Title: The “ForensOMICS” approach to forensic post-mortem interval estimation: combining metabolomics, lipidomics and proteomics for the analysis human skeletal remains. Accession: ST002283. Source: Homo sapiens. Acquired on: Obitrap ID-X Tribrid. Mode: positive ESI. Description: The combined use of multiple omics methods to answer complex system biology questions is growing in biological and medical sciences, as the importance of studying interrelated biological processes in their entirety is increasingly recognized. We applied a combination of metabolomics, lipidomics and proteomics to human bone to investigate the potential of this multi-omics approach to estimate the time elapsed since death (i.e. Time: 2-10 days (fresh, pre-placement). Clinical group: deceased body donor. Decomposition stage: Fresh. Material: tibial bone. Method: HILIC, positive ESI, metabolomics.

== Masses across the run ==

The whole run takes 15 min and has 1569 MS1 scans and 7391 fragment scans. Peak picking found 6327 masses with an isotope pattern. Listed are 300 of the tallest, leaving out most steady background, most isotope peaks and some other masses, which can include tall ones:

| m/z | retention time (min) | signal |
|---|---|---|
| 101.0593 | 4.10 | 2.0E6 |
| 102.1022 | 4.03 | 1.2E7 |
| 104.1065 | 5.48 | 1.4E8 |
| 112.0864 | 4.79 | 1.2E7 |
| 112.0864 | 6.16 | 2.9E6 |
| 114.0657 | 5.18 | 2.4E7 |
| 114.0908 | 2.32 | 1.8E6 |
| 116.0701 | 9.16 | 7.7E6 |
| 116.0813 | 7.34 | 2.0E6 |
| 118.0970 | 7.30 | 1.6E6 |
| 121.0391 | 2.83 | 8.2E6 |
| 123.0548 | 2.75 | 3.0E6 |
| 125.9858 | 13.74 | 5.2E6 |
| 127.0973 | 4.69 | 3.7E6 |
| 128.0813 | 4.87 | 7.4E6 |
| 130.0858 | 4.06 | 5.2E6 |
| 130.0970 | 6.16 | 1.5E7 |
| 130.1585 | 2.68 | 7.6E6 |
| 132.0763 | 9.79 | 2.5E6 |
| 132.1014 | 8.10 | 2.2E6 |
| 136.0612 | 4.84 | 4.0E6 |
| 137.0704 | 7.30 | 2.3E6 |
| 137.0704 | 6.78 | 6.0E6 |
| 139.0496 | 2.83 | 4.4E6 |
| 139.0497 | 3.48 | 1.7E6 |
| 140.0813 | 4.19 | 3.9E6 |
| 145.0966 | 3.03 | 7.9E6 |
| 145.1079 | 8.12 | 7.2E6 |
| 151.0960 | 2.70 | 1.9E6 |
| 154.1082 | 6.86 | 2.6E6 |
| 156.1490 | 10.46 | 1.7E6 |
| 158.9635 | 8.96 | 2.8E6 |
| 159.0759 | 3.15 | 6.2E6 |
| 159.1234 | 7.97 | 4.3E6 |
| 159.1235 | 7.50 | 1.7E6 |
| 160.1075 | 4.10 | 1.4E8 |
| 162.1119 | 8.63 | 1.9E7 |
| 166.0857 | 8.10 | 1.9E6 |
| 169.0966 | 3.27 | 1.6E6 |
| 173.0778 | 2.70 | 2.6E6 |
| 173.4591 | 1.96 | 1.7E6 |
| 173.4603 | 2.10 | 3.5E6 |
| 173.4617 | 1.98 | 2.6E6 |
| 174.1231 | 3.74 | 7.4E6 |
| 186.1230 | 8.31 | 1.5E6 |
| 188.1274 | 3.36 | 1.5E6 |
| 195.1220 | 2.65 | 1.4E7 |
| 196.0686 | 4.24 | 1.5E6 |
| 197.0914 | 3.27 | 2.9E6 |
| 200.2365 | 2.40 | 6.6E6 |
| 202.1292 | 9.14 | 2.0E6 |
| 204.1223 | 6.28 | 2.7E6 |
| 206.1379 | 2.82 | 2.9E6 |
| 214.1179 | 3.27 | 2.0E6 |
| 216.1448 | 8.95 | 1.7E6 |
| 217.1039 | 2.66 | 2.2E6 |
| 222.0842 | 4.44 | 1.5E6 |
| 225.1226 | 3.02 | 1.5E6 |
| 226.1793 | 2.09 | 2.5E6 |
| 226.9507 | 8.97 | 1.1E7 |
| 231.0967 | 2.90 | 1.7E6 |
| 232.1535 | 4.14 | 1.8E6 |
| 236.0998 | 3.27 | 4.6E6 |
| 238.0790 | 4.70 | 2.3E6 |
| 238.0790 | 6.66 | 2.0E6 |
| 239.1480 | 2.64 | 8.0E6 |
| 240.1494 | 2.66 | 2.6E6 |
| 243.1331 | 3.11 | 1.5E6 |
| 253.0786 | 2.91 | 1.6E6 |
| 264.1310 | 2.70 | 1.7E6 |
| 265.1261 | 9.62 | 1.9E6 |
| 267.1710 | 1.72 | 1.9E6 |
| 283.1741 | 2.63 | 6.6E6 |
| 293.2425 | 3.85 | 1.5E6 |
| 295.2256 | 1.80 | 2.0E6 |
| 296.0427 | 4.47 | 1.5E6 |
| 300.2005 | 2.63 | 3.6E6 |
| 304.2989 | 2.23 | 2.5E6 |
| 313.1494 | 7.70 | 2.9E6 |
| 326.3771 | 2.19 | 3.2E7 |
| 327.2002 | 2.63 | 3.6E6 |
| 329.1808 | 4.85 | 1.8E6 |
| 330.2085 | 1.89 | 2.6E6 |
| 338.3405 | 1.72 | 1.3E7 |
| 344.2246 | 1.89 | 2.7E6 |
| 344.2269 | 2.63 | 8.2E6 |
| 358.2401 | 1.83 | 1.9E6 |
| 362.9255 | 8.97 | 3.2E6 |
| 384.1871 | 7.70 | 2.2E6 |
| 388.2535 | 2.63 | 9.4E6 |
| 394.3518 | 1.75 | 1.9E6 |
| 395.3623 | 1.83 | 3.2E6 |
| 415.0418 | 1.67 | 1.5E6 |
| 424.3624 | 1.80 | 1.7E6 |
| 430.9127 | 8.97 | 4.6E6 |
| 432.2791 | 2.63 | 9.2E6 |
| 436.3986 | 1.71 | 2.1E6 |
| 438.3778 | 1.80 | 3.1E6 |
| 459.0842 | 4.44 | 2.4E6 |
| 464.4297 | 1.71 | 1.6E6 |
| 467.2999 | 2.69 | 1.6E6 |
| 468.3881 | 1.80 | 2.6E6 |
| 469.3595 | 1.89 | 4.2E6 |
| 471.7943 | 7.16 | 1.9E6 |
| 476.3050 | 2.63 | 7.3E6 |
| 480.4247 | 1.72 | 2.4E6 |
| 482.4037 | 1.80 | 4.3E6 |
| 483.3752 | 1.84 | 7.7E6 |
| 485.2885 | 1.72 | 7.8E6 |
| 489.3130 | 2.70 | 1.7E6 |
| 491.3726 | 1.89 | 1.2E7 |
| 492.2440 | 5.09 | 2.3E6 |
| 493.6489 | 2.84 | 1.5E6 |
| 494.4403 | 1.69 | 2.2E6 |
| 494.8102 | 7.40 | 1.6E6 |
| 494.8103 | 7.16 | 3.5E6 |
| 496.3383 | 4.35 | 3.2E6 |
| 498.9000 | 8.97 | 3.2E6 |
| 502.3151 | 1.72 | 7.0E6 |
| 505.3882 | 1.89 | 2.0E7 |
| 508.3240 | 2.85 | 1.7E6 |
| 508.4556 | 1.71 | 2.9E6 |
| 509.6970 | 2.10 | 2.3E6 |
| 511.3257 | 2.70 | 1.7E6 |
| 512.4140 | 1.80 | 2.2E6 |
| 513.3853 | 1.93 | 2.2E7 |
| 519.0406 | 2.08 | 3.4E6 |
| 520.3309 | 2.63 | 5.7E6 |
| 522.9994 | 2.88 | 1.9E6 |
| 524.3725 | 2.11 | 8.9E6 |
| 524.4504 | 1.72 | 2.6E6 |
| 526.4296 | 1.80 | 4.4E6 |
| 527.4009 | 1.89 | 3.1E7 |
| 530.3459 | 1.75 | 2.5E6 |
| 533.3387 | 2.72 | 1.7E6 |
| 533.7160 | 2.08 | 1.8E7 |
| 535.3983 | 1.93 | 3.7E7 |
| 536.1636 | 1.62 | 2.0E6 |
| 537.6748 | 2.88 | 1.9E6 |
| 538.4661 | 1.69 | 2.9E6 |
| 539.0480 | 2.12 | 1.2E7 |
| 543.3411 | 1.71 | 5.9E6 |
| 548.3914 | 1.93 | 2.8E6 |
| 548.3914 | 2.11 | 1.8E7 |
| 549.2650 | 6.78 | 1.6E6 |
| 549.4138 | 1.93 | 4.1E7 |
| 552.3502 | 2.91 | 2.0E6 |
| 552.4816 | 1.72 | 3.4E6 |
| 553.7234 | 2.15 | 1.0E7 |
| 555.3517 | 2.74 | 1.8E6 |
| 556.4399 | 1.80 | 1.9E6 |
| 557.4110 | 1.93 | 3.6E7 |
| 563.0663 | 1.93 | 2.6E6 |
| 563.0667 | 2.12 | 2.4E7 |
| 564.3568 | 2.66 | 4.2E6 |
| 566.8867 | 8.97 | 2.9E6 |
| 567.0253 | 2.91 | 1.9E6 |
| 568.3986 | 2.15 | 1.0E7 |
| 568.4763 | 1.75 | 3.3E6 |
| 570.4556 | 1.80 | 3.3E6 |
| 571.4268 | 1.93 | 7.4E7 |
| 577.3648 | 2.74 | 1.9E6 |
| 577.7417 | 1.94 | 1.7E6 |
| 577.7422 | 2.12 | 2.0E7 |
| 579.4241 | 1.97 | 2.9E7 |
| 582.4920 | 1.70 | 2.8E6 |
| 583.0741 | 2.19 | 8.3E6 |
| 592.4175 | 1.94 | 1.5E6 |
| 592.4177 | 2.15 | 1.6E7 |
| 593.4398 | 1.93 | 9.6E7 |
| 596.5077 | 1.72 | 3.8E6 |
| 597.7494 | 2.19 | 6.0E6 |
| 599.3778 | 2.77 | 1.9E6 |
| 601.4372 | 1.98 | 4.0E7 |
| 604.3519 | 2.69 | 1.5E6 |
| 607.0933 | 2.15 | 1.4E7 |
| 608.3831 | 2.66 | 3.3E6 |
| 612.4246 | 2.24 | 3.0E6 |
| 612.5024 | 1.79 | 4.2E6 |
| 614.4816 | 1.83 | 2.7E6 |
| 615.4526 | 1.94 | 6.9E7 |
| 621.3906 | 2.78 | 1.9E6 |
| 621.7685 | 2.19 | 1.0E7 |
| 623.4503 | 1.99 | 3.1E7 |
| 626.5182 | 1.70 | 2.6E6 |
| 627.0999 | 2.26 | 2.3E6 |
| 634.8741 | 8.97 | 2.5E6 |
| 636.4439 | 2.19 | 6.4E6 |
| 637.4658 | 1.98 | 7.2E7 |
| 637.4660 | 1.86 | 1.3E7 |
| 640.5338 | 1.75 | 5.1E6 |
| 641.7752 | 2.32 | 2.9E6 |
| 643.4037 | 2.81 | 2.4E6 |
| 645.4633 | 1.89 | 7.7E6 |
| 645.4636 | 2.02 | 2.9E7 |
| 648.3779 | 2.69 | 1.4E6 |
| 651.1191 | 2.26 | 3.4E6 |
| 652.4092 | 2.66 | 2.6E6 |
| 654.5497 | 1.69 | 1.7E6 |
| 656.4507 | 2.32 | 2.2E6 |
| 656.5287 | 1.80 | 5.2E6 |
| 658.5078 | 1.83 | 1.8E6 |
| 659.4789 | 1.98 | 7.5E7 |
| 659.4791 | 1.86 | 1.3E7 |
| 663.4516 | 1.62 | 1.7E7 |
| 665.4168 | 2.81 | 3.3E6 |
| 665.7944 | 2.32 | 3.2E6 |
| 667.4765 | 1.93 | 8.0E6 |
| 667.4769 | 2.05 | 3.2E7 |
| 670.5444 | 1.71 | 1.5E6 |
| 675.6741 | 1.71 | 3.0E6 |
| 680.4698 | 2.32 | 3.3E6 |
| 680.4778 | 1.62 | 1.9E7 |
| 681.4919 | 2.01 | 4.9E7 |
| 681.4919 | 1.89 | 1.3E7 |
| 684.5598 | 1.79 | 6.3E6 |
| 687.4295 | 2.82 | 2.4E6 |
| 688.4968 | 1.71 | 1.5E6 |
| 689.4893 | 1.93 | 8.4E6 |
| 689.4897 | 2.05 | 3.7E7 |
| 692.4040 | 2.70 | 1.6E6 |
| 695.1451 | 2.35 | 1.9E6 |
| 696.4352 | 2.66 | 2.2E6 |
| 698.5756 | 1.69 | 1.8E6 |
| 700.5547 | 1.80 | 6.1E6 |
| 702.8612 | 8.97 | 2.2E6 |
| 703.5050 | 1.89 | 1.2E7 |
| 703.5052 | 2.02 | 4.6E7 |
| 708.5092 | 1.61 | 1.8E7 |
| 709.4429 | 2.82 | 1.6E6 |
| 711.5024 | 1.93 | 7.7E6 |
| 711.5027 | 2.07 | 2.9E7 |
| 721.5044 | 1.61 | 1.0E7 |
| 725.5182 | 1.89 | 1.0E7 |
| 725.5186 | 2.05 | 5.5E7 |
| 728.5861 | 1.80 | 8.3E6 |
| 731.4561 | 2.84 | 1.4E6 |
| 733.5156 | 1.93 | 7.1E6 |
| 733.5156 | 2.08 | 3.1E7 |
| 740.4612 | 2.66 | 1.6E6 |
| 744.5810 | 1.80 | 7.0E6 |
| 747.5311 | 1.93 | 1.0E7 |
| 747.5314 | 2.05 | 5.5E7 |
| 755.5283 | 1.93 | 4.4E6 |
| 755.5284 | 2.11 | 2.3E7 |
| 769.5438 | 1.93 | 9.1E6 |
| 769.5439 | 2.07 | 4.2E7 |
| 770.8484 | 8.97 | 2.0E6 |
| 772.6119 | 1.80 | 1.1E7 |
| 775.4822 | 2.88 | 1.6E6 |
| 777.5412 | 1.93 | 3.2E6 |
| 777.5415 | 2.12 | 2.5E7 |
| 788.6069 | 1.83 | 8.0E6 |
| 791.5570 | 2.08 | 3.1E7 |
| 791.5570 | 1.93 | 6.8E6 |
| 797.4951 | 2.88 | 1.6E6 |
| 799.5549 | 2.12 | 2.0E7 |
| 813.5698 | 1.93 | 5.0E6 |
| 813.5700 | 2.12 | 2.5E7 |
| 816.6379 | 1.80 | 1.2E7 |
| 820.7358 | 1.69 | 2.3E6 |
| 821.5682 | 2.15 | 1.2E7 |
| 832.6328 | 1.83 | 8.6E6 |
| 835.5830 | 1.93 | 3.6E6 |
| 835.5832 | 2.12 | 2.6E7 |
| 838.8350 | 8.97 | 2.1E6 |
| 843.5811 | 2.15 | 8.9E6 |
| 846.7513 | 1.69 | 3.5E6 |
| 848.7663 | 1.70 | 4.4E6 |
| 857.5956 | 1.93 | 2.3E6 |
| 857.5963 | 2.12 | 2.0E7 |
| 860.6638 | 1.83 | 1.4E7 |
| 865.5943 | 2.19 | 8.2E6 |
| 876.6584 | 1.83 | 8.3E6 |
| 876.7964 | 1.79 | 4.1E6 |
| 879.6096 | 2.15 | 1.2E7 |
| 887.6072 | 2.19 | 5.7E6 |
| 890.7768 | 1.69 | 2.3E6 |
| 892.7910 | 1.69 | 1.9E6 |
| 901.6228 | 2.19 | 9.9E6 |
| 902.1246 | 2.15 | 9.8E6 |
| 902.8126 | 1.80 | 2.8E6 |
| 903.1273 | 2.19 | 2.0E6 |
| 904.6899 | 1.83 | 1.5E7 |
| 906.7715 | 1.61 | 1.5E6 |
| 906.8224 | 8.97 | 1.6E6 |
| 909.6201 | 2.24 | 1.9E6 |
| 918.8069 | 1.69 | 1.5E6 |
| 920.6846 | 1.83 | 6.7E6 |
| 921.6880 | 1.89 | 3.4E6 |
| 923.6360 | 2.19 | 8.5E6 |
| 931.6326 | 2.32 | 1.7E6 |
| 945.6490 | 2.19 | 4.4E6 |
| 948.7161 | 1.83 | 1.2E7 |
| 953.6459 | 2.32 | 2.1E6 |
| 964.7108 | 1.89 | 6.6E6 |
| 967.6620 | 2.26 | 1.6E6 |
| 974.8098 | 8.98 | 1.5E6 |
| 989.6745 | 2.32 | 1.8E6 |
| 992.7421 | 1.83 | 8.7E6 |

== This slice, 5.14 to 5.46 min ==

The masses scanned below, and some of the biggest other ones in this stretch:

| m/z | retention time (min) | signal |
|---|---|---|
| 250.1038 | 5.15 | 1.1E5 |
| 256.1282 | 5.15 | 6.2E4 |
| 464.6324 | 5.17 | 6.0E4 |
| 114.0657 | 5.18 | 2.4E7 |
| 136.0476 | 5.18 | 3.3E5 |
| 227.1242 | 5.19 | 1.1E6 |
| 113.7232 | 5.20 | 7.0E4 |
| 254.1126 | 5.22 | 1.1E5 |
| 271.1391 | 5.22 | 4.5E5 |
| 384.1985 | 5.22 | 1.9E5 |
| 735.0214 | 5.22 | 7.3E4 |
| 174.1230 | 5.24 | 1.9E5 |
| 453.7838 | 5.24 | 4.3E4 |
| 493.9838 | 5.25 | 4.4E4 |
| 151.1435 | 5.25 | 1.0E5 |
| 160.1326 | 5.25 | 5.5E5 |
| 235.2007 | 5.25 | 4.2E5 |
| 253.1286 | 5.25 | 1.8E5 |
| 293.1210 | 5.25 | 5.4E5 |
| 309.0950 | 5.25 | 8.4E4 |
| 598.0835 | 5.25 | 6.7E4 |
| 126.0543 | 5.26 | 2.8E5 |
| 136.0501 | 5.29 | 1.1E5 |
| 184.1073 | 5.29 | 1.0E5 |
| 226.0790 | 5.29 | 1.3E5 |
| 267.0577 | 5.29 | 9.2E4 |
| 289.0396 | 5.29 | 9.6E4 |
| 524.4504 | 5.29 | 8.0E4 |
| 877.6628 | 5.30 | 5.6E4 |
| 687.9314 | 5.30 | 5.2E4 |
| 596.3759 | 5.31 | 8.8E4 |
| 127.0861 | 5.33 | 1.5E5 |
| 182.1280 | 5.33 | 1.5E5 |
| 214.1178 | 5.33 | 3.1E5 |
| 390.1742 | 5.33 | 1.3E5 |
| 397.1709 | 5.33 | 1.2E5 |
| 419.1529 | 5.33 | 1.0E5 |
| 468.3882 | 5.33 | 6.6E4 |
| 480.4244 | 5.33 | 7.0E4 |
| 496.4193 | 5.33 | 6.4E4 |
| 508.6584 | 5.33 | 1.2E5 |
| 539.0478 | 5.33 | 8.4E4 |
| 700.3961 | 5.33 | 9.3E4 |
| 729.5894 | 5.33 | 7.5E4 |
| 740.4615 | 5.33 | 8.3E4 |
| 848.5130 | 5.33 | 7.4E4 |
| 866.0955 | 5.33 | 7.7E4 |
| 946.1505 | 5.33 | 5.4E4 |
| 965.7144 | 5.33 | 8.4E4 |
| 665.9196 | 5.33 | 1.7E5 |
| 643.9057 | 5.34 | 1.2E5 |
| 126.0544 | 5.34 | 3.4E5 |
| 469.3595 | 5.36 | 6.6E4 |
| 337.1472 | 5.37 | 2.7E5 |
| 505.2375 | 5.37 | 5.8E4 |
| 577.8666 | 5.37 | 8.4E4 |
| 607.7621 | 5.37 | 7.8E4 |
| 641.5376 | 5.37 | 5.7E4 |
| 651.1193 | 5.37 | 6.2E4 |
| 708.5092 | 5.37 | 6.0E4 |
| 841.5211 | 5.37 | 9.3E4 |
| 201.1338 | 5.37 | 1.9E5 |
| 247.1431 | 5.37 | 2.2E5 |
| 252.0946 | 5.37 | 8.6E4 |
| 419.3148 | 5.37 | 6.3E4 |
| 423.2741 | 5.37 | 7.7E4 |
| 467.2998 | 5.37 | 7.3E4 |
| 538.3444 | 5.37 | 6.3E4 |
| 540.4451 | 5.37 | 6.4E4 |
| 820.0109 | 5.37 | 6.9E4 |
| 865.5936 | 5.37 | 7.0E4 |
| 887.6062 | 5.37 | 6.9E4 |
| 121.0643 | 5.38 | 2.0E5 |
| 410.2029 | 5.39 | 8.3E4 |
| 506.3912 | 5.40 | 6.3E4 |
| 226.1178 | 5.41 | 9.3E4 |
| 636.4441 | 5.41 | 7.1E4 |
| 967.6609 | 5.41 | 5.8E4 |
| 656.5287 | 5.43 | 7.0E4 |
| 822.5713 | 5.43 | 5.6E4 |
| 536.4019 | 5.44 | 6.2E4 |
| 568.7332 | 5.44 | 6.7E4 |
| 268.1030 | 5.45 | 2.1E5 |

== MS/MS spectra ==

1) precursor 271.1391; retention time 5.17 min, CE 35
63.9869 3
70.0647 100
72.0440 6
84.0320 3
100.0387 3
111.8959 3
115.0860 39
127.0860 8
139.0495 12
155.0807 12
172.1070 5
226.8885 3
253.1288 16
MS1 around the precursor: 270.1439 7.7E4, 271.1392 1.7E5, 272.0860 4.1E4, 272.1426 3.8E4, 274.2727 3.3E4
Ion C11H19N4O4+, likely [M+H]+ of C11H18N4O4; structure open.
Assigned peaks:
- 70.0647 = C4H8N+
- 72.0440 = C3H6NO+
- 115.0860 = C5H11N2O+
- 127.0860 = C6H11N2O+
- 139.0495 = C6H7N2O2+
- 155.0807 = C7H11N2O2+
- 172.1070 = C7H14N3O2+ (C4H5NO2 lost)
- 253.1288 = C11H17N4O3+ (H2O lost)
Structure candidates for C11H18N4O4 [M+H]+, most likely first:
- 0.19 CC(=O)NCC(=O)NCC(=O)N1CCCC1C(N)=O (in silico)
- 0.81 other

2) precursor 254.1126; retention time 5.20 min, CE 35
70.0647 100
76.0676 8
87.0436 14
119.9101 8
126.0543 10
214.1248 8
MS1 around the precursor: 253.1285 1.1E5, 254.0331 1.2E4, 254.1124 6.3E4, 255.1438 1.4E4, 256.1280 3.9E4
The ion is C11H16N3O4+.
Assigned peaks:
- 70.0647 = C4H8N+
- 87.0436 = C4H7O2+
- 126.0543 = C6H8NO2+

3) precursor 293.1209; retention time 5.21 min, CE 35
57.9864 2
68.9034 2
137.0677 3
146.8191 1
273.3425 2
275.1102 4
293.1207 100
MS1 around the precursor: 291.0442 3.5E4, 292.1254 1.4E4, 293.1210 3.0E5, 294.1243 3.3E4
Appears at about the same time as scan 1, and together they fit one molecule, C11H18N4O4, as [M+H]+ there and [M+Na]+ here. The ion is then C11H18N4NaO4+.

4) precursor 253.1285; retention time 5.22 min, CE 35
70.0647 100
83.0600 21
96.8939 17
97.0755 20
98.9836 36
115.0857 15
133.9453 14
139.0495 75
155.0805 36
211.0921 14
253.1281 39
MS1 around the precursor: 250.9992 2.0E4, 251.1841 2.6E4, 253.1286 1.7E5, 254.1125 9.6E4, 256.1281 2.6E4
Elutes with scan 1, and the two masses fit one molecule, C11H18N4O4, as [M+H]+ there and [M+H-H2O]+ here. So this ion is probably C11H17N4O3+.
Assigned peaks:
- 70.0647 = C4H8N+
- 83.0600 = C4H7N2+
- 97.0755 = C5H9N2+
- 115.0857 = C5H11N2O+
- 139.0495 = C6H7N2O2+
- 155.0805 = C7H11N2O2+ (C4H6N2O lost)
- 253.1281 = C11H17N4O3+ (precursor)
Structure candidates for C11H16N4O3 [M+H]+, most likely first:
- 0.32 Cc1cc(NC(=O)CNC(=O)C2CCCN2)no1
- 0.68 other

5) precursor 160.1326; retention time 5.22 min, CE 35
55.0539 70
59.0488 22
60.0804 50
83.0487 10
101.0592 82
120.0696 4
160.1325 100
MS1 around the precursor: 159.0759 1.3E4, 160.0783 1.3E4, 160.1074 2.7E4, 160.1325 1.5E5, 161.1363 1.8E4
The ion is C8H18NO2+. Possibly formed in the source.
Assigned peaks:
- 55.0539 = C4H7+
- 59.0488 = C3H7O+
- 60.0804 = C3H10N+
- 83.0487 = C5H7O+
- 101.0592 = C5H9O2+ (C3H9N lost)
- 160.1325 = C8H18NO2+ (precursor)

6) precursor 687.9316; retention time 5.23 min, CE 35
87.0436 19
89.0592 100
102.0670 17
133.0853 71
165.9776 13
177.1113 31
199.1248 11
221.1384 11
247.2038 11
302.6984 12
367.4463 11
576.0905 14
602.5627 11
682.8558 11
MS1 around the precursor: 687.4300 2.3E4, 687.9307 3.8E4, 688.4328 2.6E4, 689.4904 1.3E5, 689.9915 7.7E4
Unknown. The spectrum may be mixed.

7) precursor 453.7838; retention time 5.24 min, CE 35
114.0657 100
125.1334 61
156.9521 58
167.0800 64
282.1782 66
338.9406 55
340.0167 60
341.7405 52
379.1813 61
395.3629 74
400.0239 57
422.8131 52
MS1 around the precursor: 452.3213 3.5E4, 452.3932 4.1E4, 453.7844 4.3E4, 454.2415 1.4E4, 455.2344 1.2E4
Reads as inorganic or metal-containing ion. A better scan would help confirm this.

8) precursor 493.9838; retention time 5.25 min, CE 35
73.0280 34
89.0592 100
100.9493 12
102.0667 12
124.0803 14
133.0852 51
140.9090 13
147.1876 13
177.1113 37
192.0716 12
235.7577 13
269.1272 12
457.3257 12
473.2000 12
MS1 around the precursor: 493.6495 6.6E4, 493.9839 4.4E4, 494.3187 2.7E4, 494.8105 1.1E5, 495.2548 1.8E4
Unknown. The spectrum may be mixed.

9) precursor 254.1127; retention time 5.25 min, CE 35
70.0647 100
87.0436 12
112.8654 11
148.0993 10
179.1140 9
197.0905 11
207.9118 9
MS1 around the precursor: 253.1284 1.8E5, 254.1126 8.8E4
Tentative composition C11H16N3O4+.
Assigned peaks:
- 70.0647 = C4H8N+
- 87.0436 = C4H7O2+
- 148.0993 = C9H12N2+•
- 197.0905 = C9H13N2O3+ (C2H3NO lost)

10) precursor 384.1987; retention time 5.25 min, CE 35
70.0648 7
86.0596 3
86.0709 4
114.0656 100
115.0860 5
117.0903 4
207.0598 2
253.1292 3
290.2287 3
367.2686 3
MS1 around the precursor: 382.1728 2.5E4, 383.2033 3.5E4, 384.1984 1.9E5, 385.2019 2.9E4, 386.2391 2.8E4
Not annotated.

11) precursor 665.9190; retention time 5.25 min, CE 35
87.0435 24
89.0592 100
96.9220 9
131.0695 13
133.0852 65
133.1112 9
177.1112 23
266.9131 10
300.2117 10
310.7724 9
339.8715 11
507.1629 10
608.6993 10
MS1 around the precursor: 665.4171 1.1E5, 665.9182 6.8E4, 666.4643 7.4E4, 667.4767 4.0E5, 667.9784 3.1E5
Unassigned. The spectrum may be mixed.

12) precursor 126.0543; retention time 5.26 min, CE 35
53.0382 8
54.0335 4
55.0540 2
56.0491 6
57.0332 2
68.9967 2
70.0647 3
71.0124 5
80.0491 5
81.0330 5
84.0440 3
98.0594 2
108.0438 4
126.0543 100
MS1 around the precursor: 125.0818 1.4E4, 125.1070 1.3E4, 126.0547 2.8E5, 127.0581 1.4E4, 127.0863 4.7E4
Ion C6H8NO2+, likely [M+H]+ of C6H7NO2; structure open.
Assigned peaks:
- 53.0382 = C4H5+ (C2H3NO2 lost)
- 54.0335 = C3H4N+ (C3H4O2 lost)
- 55.0540 = C4H7+ (C2HNO2 lost)
- 56.0491 = C3H6N+ (C3H2O2 lost)
- 57.0332 = C3H5O+ (C3H3NO lost)
- 68.9967 = C3HO2+ (C3H7N lost)
- 70.0647 = C4H8N+ (C2O2 lost)
- 71.0124 = C3H3O2+ (C3H5N lost)
- 80.0491 = C5H6N+ (CH2O2 lost)
- 81.0330 = C5H5O+ (CH3NO lost)
- 84.0440 = C4H6NO+ (C2H2O lost)
- 98.0594 = C5H8NO+ (CO lost)
- 108.0438 = C6H6NO+ (H2O lost)
- 126.0543 = C6H8NO2+ (precursor)
Structure candidates for C6H7NO2 [M+H]+, most likely first:
- 0.06 2-methyl-4H-1,4-oxazepin-5-one, CC1=CNC(=O)C=CO1
- 0.04 Cc1occc(=O)c1N (in silico)
- 0.03 Cc1c(N)occc1=O (in silico)
- 0.87 other

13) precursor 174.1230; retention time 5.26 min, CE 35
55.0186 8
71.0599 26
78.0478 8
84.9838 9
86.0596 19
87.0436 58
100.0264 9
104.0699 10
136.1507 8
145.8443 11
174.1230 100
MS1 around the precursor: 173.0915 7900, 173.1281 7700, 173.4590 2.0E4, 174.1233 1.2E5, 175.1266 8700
Ion C7H16N3O2+, likely [M+H]+ of C7H15N3O2; structure open.
Assigned peaks:
- 71.0599 = C3H7N2+
- 86.0596 = C4H8NO+ (C3H8N2O lost)
- 87.0436 = C4H7O2+ (C3H9N3 lost)
- 104.0699 = C4H10NO2+ (C3H6N2 lost)
- 174.1230 = C7H16N3O2+ (precursor)
Structure candidates for C7H15N3O2 [M+H]+, most likely first:
- 0.13 4-[[amino(dimethylamino)methylidene]amino]butanoic acid, CN(C)C(N)=NCCCC(=O)O
- 0.87 other

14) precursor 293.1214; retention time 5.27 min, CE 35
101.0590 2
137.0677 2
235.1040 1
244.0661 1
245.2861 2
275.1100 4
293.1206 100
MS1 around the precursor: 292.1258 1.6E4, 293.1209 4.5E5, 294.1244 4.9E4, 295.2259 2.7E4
Elutes with scan 1, and together they fit one molecule, C11H18N4O4, as [M+H]+ there and [M+Na]+ here. So this ion is probably C11H18N4NaO4+.
Assigned peaks:
- 101.0590 = C5H9O2+
- 137.0677 = C5H10N2NaO+
- 235.1040 = C10H16N2NaO3+ (CH2N2O lost)
- 275.1100 = C11H16N4NaO3+ (H2O lost)
- 293.1206 = C11H18N4NaO4+ (precursor)

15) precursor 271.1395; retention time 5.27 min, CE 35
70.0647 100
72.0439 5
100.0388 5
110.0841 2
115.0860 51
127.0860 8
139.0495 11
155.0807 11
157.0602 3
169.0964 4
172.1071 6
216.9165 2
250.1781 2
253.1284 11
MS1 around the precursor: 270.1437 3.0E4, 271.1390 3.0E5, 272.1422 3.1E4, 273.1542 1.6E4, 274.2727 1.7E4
Ion C11H19N4O4+, likely [M+H]+ of C11H18N4O4; structure open.
Assigned peaks:
- 70.0647 = C4H8N+
- 72.0439 = C3H6NO+
- 100.0388 = C4H6NO2+
- 115.0860 = C5H11N2O+
- 127.0860 = C6H11N2O+
- 139.0495 = C6H7N2O2+
- 155.0807 = C7H11N2O2+
- 172.1071 = C7H14N3O2+ (C4H5NO2 lost)
- 253.1284 = C11H17N4O3+ (H2O lost)
Structure candidates for C11H18N4O4 [M+H]+, most likely first:
- 0.19 CC(=O)NCC(=O)NCC(=O)N1CCCC1C(N)=O (in silico)
- 0.81 other

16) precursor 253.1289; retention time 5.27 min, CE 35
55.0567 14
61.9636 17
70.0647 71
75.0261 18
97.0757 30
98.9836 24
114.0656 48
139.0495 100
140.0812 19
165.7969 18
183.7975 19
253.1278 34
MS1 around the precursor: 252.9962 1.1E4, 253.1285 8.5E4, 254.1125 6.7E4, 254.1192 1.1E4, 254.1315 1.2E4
Appears at about the same time as scan 1, and together they fit one molecule, C11H18N4O4, as [M+H]+ there and [M+H-H2O]+ here. That would make the ion C11H17N4O3+.
Assigned peaks:
- 70.0647 = C4H8N+
- 97.0757 = C5H9N2+
- 114.0656 = C4H8N3O+
- 139.0495 = C6H7N2O2+
- 140.0812 = C6H10N3O+
- 253.1278 = C11H17N4O3+ (precursor)
Structure candidates for C11H16N4O3 [M+H]+, most likely first:
- 0.23 Cc1cc(NC(=O)CNC(=O)C2CCCN2)no1
- 0.77 other

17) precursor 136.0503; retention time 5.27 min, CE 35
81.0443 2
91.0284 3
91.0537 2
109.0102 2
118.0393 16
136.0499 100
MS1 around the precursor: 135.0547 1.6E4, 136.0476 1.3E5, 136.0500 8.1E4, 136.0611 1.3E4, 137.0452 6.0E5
Ion C6H6N3O+, likely [M+H]+ of C6H5N3O; structure open.
Assigned peaks:
- 81.0443 = C4H5N2+ (C2HNO lost)
- 91.0284 = C5H3N2+ (CH3NO lost)
- 118.0393 = C6H4N3+ (H2O lost)
- 136.0499 = C6H6N3O+ (precursor)
Structure candidates for C6H5N3O [M+H]+, most likely first:
- 0.28 1H-pyrrolo[3,2-c][1,2]oxazol-6-ylmethanimine, N=Cc1cnc2co[nH]c1-2
- 0.10 1H-Imidazo[4,5-c]pyridin-4-ol, O=c1[nH]ccc2[nH]cnc12
- 0.08 7H-[1,2]oxazolo[3,4-b]pyridin-3-imine, N=c1onc2[nH]cccc1-2
- 0.54 other

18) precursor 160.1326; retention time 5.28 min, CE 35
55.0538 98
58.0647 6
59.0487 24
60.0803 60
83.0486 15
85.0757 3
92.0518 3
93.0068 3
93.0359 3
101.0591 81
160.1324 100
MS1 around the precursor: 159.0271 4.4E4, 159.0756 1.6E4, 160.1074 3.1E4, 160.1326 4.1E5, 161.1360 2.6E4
The ion is C8H18NO2+. Possibly formed in the source.
Assigned peaks:
- 55.0538 = C4H7+
- 58.0647 = C3H8N+
- 59.0487 = C3H7O+
- 60.0803 = C3H10N+
- 83.0486 = C5H7O+
- 101.0591 = C5H9O2+ (C3H9N lost)
- 160.1324 = C8H18NO2+ (precursor)

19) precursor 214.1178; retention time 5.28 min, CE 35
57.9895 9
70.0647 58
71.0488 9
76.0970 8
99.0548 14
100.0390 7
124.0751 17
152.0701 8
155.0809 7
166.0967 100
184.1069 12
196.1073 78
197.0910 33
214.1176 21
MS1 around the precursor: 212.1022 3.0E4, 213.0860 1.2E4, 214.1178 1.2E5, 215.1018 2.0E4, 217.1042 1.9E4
Ion C9H16N3O3+, likely [M+H]+ of C9H15N3O3; structure open.
Assigned peaks:
- 70.0647 = C4H8N+
- 71.0488 = C4H7O+
- 99.0548 = C4H7N2O+
- 100.0390 = C4H6NO2+
- 124.0751 = C7H10NO+ (C2H6N2O2 lost)
- 152.0701 = C8H10NO2+ (CH6N2O lost)
- 155.0809 = C7H11N2O2+ (C2H5NO lost)
- 166.0967 = C8H12N3O+ (CH4O2 lost)
- 184.1069 = C8H14N3O2+ (CH2O lost)
- 196.1073 = C9H14N3O2+ (H2O lost)
- 197.0910 = C9H13N2O3+ (NH3 lost)
- 214.1176 = C9H16N3O3+ (precursor)

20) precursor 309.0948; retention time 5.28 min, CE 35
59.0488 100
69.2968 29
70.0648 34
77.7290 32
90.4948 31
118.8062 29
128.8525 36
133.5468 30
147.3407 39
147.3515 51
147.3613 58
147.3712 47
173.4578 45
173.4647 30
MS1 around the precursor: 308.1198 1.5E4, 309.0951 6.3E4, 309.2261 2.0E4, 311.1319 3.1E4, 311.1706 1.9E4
Appears at about the same time as scan 1, and together they fit one molecule, C11H18N4O4, as [M+H]+ there and [M+K]+ here. The ion is then C11H18KN4O4+.

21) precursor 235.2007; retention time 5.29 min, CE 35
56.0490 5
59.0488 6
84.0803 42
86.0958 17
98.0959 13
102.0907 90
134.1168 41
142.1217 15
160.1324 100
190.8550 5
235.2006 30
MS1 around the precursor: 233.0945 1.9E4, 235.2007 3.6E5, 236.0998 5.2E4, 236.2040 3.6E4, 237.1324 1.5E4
[M+H]+ of C11H26N2O3; best candidate, uncertain: 1-[2-[bis(2-hydroxypropyl)amino]ethylamino]propan-2-ol, CC(O)CNCCN(CC(C)O)CC(C)O.
Assigned peaks:
- 56.0490 = C3H6N+
- 59.0488 = C3H7O+
- 84.0803 = C5H10N+
- 86.0958 = C5H12N+
- 98.0959 = C6H12N+
- 102.0907 = C5H12NO+
- 134.1168 = C6H16NO2+
- 142.1217 = C8H16NO+
- 160.1324 = C8H18NO2+ (C3H9NO lost)
- 235.2006 = C11H27N2O3+ (precursor)
Structure candidates for C11H26N2O3 [M+H]+, most likely first:
- 0.60 1-[2-[bis(2-hydroxypropyl)amino]ethylamino]propan-2-ol, CC(O)CNCCN(CC(C)O)CC(C)O
- 0.40 other

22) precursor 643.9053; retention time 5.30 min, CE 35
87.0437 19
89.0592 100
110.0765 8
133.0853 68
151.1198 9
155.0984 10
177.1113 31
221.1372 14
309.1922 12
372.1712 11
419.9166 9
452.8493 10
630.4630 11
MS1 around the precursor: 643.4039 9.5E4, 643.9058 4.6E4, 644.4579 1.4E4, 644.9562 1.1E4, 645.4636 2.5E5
Unknown. The spectrum may be mixed.

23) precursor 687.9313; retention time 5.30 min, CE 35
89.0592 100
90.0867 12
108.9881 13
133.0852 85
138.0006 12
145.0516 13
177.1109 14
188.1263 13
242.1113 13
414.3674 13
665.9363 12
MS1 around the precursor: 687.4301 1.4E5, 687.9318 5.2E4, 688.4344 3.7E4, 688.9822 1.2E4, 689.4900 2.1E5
No annotation. The spectrum may be mixed.

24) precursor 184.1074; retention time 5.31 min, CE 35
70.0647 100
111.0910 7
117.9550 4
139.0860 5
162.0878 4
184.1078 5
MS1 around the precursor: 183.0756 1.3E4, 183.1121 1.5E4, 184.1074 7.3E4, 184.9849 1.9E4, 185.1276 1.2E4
Ion C8H14N3O2+, likely [M+H]+ of C8H13N3O2; structure open.
Assigned peaks:
- 70.0647 = C4H8N+
- 111.0910 = C6H11N2+ (C2H3NO2 lost)
- 139.0860 = C7H11N2O+ (CH3NO lost)
- 184.1078 = C8H14N3O2+ (precursor)

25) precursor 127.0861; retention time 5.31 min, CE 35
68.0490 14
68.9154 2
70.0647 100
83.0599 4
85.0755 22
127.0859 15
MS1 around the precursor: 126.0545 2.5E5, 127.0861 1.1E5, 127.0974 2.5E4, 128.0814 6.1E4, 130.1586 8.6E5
The ion is C6H11N2O+.
Assigned peaks:
- 68.0490 = C4H6N+ (C2H5NO lost)
- 70.0647 = C4H8N+ (C2H3NO lost)
- 83.0599 = C4H7N2+ (C2H4O lost)
- 85.0755 = C4H9N2+ (C2H2O lost)
- 127.0859 = C6H11N2O+ (precursor)

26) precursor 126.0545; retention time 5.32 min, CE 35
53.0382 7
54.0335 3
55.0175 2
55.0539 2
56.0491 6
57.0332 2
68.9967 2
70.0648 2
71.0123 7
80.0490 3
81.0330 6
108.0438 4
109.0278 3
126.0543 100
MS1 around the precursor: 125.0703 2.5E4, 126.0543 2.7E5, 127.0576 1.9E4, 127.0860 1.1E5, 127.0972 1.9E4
Ion C6H8NO2+, likely [M+H]+ of C6H7NO2; structure open.
Assigned peaks:
- 53.0382 = C4H5+ (C2H3NO2 lost)
- 54.0335 = C3H4N+ (C3H4O2 lost)
- 55.0175 = C3H3O+ (C3H5NO lost)
- 55.0539 = C4H7+ (C2HNO2 lost)
- 56.0491 = C3H6N+ (C3H2O2 lost)
- 57.0332 = C3H5O+ (C3H3NO lost)
- 68.9967 = C3HO2+ (C3H7N lost)
- 70.0648 = C4H8N+ (C2O2 lost)
- 71.0123 = C3H3O2+ (C3H5N lost)
- 80.0490 = C5H6N+ (CH2O2 lost)
- 81.0330 = C5H5O+ (CH3NO lost)
- 108.0438 = C6H6NO+ (H2O lost)
- 109.0278 = C6H5O2+ (NH3 lost)
- 126.0543 = C6H8NO2+ (precursor)
Structure candidates for C6H7NO2 [M+H]+, most likely first:
- 0.06 2-methyl-4H-1,4-oxazepin-5-one, CC1=CNC(=O)C=CO1
- 0.04 Cc1occc(=O)c1N (in silico)
- 0.03 Cc1c(N)occc1=O (in silico)
- 0.87 other

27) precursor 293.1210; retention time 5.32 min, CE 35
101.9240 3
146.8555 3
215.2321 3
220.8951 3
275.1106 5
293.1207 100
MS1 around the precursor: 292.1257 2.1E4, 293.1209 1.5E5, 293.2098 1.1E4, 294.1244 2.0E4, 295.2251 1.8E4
Comes out with scan 1, and the two masses fit one molecule, C11H18N4O4, as [M+H]+ there and [M+Na]+ here. The ion is then C11H18N4NaO4+.

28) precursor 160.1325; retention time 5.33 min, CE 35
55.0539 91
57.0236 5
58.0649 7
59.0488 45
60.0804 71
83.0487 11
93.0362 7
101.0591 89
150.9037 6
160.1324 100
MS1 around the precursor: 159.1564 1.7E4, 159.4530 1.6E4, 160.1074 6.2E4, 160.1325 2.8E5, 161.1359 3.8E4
Elutes with scan 21, which has this ion among its fragments, so it may be a piece broken off in the ion source. From this scan alone: The ion is C8H18NO2+. Possibly formed in the source.
Assigned peaks:
- 55.0539 = C4H7+
- 58.0649 = C3H8N+
- 59.0488 = C3H7O+
- 60.0804 = C3H10N+
- 83.0487 = C5H7O+
- 101.0591 = C5H9O2+ (C3H9N lost)
- 160.1324 = C8H18NO2+ (precursor)

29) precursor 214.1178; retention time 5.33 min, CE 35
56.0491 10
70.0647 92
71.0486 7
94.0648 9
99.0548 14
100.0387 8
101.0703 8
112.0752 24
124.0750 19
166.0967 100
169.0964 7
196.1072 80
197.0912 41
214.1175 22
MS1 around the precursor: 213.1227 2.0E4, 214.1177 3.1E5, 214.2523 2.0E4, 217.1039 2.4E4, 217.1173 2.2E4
Ion C9H16N3O3+, likely [M+H]+ of C9H15N3O3; structure open.
Assigned peaks:
- 56.0491 = C3H6N+
- 70.0647 = C4H8N+
- 71.0486 = C4H7O+
- 94.0648 = C6H8N+
- 99.0548 = C4H7N2O+
- 100.0387 = C4H6NO2+
- 101.0703 = C4H9N2O+
- 112.0752 = C6H10NO+
- 124.0750 = C7H10NO+ (C2H6N2O2 lost)
- 166.0967 = C8H12N3O+ (CH4O2 lost)
- 169.0964 = C8H13N2O2+ (CH3NO lost)
- 196.1072 = C9H14N3O2+ (H2O lost)
- 197.0912 = C9H13N2O3+ (NH3 lost)
- 214.1175 = C9H16N3O3+ (precursor)

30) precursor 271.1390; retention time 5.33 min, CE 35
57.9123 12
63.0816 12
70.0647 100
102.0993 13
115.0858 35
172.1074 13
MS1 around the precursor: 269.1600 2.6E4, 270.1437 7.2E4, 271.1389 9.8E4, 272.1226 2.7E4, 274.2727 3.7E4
Ion C11H19N4O4+, likely [M+H]+ of C11H18N4O4; structure open.
Assigned peaks:
- 70.0647 = C4H8N+
- 115.0858 = C5H11N2O+
- 172.1074 = C7H14N3O2+ (C4H5NO2 lost)
Structure candidates for C11H18N4O4 [M+H]+, most likely first:
- 0.19 CC(=O)NCC(=O)NCC(=O)N1CCCC1C(N)=O (in silico)
- 0.81 other

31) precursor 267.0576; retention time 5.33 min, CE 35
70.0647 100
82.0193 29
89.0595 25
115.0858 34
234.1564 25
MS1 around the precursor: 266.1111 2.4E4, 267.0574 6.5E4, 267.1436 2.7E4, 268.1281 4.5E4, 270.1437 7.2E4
Candidate ion formulas, none certain: C15H11N2OS+, score 0.18.

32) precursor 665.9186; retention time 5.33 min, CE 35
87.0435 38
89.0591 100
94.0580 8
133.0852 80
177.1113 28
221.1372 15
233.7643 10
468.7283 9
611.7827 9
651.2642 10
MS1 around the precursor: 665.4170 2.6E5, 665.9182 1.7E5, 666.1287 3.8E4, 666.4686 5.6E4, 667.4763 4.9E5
Not annotated. The spectrum may be mixed.

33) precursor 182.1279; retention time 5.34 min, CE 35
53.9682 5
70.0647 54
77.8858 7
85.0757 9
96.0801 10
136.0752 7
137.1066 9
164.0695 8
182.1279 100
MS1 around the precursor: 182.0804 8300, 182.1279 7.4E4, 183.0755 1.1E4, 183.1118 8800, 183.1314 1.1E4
The ion is C9H16N3O+. Likely class: Carboxylic acids and derivatives.
Assigned peaks:
- 70.0647 = C4H8N+
- 85.0757 = C4H9N2+ (C5H7NO lost)
- 96.0801 = C6H10N+ (C3H6N2O lost)
- 136.0752 = C8H10NO+ (CH6N2 lost)
- 137.1066 = C8H13N2+ (CH3NO lost)
- 182.1279 = C9H16N3O+ (precursor)

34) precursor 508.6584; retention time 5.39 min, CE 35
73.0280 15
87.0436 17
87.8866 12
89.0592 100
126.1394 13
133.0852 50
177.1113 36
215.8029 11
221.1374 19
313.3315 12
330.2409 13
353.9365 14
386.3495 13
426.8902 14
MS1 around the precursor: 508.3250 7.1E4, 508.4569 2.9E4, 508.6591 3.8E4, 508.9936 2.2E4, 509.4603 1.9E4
Not annotated. The spectrum may be mixed.

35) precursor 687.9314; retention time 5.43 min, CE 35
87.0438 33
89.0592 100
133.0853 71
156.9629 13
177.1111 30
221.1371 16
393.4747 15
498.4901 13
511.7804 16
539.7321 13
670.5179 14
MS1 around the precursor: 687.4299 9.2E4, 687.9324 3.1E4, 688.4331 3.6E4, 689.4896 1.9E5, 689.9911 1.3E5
Not annotated. The spectrum may be mixed.

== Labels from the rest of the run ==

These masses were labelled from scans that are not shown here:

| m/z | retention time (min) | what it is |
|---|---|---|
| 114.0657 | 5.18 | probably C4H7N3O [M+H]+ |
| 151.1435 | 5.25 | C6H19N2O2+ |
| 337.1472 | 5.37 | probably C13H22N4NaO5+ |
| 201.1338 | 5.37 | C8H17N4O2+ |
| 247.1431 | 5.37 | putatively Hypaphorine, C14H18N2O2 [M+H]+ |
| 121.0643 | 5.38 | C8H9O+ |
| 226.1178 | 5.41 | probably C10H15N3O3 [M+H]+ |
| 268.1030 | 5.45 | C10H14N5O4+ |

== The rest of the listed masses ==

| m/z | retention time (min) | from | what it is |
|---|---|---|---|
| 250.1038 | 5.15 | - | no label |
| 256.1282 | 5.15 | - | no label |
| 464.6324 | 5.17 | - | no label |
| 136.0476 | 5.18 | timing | probably [M+Na]+ of the molecule that gives 114.0657 (C4H7N3O) |
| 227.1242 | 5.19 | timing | probably [2M+H]+ of the molecule that gives 114.0657 (C4H7N3O) |
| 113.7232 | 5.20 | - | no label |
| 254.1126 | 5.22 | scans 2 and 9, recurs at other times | C11H16N3O4+ (perhaps background, or a peak's tail) |
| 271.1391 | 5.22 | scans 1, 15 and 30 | probably C11H18N4O4 [M+H]+ |
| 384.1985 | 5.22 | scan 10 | no label |
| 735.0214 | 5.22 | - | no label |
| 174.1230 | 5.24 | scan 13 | probably C7H15N3O2 [M+H]+ |
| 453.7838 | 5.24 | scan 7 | probably an inorganic or metal-containing ion |
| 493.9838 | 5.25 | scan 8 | no label |
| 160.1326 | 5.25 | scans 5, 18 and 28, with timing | C8H18NO2+, probably an in-source fragment of the molecule that gives 235.2007 (C11H26N2O3), usually a lab contaminant |
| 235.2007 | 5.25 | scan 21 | tentatively 1-[2-[bis(2-hydroxypropyl)amino]ethylamino]propan-2-ol, C11H26N2O3 [M+H]+, usually a lab contaminant |
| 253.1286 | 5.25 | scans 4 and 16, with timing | probably [M+H-H2O]+ of the molecule that gives 271.1391 (C11H18N4O4) |
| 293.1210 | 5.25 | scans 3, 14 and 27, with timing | probably [M+Na]+ of the molecule that gives 271.1391 (C11H18N4O4) |
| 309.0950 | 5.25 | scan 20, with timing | probably [M+K]+ of the molecule that gives 271.1391 (C11H18N4O4) |
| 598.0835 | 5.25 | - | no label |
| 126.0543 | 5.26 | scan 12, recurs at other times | probably C6H7NO2 [M+H]+ (perhaps background, or a peak's tail) |
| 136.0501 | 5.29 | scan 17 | probably C6H5N3O [M+H]+ |
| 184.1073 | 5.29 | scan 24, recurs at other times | probably C8H13N3O2 [M+H]+ (perhaps background, or a peak's tail) |
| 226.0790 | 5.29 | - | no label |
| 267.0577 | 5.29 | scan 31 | no label |
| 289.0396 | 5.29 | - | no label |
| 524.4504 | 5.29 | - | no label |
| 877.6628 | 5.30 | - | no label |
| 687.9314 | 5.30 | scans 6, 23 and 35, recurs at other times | no label (perhaps background, or a peak's tail) |
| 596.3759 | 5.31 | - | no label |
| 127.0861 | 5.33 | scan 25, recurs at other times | C6H11N2O+ (perhaps background, or a peak's tail) |
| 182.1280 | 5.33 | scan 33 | C9H16N3O+ |
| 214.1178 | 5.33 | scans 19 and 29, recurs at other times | probably C9H15N3O3 [M+H]+ (perhaps background, or a peak's tail) |
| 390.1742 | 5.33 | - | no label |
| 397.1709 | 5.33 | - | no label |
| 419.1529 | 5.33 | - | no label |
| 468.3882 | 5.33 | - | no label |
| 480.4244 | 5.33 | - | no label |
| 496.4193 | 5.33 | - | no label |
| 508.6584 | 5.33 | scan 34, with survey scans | probably an isotope peak of 508.3240 |
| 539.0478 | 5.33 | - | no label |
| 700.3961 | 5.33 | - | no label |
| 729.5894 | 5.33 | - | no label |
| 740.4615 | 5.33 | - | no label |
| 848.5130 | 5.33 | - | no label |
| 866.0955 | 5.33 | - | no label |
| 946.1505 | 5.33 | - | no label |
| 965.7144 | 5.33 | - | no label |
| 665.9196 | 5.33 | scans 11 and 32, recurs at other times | no label (perhaps background, or a peak's tail) |
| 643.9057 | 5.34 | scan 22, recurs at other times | no label (perhaps background, or a peak's tail) |
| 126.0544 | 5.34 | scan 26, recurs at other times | probably C6H7NO2 [M+H]+ (perhaps background, or a peak's tail) |
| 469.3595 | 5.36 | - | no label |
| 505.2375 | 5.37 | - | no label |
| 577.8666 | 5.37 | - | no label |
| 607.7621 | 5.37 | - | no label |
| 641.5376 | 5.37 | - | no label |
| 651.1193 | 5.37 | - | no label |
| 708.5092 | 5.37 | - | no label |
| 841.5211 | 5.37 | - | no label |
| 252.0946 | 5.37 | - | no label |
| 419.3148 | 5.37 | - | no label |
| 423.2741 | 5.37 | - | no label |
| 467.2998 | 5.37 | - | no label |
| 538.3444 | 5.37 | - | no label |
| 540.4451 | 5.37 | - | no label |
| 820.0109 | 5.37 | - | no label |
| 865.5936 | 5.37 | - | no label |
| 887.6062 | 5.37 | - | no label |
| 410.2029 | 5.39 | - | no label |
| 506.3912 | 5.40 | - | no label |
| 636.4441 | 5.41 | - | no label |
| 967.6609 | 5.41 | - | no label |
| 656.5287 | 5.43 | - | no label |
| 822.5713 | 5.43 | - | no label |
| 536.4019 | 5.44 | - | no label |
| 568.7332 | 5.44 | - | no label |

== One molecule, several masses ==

- At 5.18 min, 3 masses probably come from one molecule, C4H7N3O: 114.0657 [M+H]+, 136.0476 [M+Na]+ and 227.1242 [2M+H]+.
- At 5.22 min, 4 masses probably come from one molecule, C11H18N4O4: 271.1391 [M+H]+, 293.1210 [M+Na]+, 309.0950 [M+K]+ and 253.1286 [M+H-H2O]+.
- At 5.25 min, 2 masses probably come from one molecule, tentatively 1-[2-[bis(2-hydroxypropyl)amino]ethylamino]propan-2-ol (C11H26N2O3), usually a lab contaminant: 235.2007 [M+H]+ and 160.1326 fragment.